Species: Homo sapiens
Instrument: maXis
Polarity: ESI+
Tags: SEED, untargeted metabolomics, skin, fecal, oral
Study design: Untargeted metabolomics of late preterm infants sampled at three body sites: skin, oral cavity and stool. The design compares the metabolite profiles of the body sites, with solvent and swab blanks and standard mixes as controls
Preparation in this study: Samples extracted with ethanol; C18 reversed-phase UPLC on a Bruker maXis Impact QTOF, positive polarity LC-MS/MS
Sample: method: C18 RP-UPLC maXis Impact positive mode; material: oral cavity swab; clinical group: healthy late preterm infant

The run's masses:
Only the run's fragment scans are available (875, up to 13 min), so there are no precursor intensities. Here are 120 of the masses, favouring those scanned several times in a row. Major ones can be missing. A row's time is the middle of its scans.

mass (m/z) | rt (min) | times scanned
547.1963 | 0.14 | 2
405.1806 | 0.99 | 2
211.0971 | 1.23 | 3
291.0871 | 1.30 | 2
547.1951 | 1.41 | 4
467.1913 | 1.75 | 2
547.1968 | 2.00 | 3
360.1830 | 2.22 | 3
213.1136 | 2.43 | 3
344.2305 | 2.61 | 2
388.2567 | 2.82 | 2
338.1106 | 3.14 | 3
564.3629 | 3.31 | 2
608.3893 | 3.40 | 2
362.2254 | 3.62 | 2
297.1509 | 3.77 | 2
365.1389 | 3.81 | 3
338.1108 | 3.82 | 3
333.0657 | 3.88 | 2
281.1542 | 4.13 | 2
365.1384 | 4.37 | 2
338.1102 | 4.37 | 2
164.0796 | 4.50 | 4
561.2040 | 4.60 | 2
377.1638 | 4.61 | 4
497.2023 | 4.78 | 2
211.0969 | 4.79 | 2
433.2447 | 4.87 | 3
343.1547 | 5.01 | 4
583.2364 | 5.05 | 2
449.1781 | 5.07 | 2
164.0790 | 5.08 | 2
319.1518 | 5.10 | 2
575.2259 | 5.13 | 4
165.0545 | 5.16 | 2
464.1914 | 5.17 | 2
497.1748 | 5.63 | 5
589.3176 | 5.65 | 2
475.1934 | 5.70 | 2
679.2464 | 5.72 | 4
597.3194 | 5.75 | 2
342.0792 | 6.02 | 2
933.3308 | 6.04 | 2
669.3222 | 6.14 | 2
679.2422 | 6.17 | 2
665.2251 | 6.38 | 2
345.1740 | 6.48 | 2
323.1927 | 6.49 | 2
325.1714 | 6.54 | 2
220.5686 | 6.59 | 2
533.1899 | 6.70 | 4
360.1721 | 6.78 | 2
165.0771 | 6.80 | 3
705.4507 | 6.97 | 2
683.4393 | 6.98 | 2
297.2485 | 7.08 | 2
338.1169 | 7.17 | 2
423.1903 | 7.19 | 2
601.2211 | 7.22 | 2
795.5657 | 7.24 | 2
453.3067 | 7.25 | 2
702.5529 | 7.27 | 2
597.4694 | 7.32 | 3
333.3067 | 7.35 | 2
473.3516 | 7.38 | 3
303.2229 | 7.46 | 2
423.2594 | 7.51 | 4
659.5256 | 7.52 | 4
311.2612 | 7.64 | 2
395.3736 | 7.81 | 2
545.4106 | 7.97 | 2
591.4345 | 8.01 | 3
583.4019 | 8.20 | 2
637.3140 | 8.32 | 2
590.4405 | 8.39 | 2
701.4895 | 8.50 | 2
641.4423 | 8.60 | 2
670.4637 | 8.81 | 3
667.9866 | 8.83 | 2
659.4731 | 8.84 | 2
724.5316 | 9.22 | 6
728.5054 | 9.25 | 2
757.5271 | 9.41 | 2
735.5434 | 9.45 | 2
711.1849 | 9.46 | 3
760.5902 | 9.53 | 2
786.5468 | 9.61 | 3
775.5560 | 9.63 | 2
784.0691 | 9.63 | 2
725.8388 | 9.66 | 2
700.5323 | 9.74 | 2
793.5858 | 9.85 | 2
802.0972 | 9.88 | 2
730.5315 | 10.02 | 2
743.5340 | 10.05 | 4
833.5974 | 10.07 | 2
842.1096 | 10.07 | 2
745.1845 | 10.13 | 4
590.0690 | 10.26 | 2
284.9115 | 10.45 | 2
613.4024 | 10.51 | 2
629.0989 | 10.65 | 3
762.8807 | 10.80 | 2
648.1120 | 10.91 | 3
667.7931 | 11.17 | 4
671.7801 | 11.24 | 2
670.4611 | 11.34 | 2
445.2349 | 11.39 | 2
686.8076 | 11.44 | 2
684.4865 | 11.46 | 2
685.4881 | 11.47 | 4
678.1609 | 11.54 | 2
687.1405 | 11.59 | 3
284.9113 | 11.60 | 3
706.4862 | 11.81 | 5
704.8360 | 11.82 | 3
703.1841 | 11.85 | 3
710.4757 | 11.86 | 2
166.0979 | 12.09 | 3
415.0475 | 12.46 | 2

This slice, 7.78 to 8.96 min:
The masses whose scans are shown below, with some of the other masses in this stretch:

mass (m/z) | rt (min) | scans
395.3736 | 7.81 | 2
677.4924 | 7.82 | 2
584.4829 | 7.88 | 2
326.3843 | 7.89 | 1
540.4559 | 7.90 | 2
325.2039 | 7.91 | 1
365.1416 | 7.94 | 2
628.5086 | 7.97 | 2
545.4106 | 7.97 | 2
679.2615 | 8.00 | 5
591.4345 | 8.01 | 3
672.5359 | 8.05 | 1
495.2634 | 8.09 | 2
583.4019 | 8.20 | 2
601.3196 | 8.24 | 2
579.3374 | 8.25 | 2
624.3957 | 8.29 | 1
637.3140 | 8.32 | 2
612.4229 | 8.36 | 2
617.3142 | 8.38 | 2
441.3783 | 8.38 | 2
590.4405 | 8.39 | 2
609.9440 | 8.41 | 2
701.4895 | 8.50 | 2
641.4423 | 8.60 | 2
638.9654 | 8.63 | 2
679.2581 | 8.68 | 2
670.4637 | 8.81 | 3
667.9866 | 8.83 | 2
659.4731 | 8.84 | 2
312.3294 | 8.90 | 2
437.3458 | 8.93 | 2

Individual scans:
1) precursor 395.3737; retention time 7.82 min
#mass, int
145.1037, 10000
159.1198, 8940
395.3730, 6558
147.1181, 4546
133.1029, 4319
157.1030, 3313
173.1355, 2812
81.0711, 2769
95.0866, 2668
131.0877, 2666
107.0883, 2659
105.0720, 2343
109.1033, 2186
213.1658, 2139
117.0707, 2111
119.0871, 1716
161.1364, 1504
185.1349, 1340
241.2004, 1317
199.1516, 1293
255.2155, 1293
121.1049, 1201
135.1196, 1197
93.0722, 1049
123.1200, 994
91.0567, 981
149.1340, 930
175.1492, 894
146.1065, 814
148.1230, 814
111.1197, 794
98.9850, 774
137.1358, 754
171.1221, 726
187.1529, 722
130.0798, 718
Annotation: By mass alone: 149.1340 C11H17+, 109.1033 C8H13+, 95.0866 C7H11+, 93.0722 C7H9+, 81.0711 C6H9+.

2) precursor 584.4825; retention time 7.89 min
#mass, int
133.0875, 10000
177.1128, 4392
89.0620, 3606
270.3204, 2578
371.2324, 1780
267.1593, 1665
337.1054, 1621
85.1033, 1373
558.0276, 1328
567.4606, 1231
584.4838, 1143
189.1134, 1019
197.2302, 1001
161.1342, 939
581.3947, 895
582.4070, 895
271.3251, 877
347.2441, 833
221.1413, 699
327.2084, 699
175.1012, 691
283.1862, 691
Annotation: Mass differences fit NH3 to 567.4606. By mass alone: 89.0620 C4H9O2+, 85.1033 C6H13+.

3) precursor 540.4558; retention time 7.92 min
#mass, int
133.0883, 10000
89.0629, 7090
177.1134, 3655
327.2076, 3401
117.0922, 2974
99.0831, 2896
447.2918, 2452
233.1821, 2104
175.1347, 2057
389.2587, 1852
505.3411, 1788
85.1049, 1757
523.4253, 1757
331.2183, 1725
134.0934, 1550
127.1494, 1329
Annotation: Ion formula probably C29H58N5O4+. The call may need more than this one scan.
Peak assignments:
117.0922: C6H13O2+
127.1494: C9H19+
175.1347: C9H19O3+
327.2076: C15H27N4O4+
523.4253: C29H55N4O4+ (loss of NH3)

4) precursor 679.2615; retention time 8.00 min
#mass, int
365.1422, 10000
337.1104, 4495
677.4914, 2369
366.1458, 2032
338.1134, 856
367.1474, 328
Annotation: Ranked ion formulas (unconfirmed): C33H43O15+ 0.38.

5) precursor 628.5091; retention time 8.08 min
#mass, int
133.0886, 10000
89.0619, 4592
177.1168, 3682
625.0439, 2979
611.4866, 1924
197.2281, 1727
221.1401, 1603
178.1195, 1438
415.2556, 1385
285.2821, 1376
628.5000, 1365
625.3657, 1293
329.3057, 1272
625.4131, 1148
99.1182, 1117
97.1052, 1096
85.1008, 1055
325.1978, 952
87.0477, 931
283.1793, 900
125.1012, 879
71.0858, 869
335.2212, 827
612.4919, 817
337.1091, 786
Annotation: Mass differences fit NH3 to 611.4866. By mass alone: 99.1182 C7H15+, 89.0619 C4H9O2+, 85.1008 C6H13+, 71.0858 C5H11+.

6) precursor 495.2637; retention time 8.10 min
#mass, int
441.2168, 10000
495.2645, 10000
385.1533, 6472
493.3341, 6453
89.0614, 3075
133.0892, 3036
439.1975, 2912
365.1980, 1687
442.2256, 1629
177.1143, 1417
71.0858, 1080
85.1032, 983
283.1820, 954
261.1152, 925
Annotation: Ion formula probably C30H40O4P+. A better scan would help confirm this.

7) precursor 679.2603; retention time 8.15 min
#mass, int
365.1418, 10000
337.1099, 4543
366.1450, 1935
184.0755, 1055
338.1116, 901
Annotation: Ranked ion formulas (unconfirmed): C33H43O15+ 0.40.

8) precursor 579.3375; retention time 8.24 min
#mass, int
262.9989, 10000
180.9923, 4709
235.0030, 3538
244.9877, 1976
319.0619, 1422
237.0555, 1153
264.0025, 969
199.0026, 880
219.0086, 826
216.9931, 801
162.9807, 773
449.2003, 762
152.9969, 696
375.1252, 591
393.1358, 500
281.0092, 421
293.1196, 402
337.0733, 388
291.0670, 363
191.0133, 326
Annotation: Ion formula probably C28H52O10P+. A better scan would help confirm this.

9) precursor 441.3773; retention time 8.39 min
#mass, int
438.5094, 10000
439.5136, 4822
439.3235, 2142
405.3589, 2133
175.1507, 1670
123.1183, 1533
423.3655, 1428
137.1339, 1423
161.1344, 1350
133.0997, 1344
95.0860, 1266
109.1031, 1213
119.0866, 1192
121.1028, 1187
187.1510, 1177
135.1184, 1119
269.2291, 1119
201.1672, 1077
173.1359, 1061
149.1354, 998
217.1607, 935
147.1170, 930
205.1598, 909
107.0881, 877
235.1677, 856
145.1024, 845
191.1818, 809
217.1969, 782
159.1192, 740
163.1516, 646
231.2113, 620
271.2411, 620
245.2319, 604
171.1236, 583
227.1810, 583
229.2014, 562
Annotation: The ion is C30H49O2+. A better scan would help confirm this.

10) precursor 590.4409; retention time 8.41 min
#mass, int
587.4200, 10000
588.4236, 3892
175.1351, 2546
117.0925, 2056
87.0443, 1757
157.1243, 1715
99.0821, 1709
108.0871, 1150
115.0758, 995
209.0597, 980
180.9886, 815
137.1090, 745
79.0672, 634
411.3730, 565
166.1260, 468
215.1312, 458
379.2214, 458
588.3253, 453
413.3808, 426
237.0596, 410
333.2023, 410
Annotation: By mass alone: 137.1090 C8H13N2+, 87.0443 C4H7O2+.

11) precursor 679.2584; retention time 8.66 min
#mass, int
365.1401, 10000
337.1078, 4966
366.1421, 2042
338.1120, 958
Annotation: Ranked ion formulas (unconfirmed): C33H43O15+ 0.35; C31H44NaO15+ 0.11.

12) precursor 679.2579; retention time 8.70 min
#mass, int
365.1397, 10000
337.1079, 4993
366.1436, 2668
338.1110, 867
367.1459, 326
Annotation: Ranked ion formulas (unconfirmed): C33H43O15+ 0.30; C31H44NaO15+ 0.10.

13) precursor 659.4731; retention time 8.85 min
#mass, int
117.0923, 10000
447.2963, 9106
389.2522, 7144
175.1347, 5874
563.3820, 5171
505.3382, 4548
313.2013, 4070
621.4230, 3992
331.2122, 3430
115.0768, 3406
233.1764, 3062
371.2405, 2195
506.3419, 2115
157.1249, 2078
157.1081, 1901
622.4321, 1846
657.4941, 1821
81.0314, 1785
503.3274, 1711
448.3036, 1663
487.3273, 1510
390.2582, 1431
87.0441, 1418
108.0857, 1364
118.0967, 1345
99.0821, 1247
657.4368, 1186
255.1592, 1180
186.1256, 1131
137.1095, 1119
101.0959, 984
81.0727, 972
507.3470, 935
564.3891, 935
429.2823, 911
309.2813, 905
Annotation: By mass alone: 157.1249 C9H17O2+, 137.1095 C8H13N2+, 87.0441 C4H7O2+. Ranked ion formulas (unconfirmed): C36H67O10+ 0.34.

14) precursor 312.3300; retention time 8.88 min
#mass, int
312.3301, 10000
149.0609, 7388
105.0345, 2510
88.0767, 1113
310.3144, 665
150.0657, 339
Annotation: The ion is C20H42NO+. A better scan would help confirm this.

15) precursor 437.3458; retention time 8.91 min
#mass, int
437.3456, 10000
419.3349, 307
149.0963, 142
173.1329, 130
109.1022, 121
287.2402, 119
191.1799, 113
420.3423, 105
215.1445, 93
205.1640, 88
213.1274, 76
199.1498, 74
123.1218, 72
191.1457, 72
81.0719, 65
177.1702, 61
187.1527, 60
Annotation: The ion is C30H45O2+. A better scan would help confirm this.
Peak assignments:
81.0719: C6H9+
109.1022: C8H13+
149.0963: C10H13O+
173.1329: C13H17+
191.1457: C13H19O+
191.1799: C14H23+
199.1498: C15H19+
213.1274: C15H17O+
215.1445: C15H19O+
287.2402: C20H31O+
419.3349: C30H43O+ (loss of H2O)
437.3456: precursor
Structure candidates for C30H44O2 [M+H]+, most likely first:
CC1CCC2(C)CCC3(C)C(=CC(=O)C4C5(C)C=CC(=O)C(C)(C)C5CCC43C)C2C1C (in silico) 0.05
CC1(C)CCC2(C)CCC3(C)C(=CC(=O)C4C5(C)C=CC(=O)C(C)(C)C5CCC43C)C2C1 (in silico) 0.05
something else 0.90

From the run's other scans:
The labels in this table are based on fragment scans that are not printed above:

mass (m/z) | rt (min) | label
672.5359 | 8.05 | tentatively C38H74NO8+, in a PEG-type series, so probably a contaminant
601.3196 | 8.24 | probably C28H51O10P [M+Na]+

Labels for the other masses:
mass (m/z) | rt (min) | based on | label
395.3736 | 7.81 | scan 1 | unlabelled
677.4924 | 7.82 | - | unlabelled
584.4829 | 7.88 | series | likely an ethoxylated polymer, one of a series 44.026 Da apart in neutral mass
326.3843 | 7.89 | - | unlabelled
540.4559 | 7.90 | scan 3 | tentatively C29H58N5O4+
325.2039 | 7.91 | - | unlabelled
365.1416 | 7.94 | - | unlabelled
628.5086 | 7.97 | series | likely an ethoxylated polymer, one of a series 44.026 Da apart in neutral mass
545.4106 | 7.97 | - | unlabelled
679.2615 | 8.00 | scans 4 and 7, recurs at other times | unlabelled (perhaps background, or a peak's tail)
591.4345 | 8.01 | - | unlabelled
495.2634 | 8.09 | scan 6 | tentatively C30H40O4P+
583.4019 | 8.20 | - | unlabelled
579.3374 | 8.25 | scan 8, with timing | probably [M+H]+ of the molecule that gives 601.3196 (C28H51O10P)
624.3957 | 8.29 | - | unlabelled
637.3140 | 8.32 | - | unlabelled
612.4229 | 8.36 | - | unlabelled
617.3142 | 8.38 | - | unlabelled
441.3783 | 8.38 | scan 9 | probably C30H49O2+
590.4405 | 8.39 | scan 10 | unlabelled
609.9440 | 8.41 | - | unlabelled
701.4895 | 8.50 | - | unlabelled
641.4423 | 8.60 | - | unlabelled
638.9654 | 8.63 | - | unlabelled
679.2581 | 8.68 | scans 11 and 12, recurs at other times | unlabelled (perhaps background, or a peak's tail)
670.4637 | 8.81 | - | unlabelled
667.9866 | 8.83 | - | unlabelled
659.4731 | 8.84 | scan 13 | unlabelled
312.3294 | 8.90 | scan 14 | probably C20H42NO+
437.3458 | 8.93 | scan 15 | probably C30H45O2+

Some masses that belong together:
- At 8.24 min, 2 masses probably come from one molecule, C28H51O10P: 601.3196 [M+Na]+ and 579.3374 [M+H]+.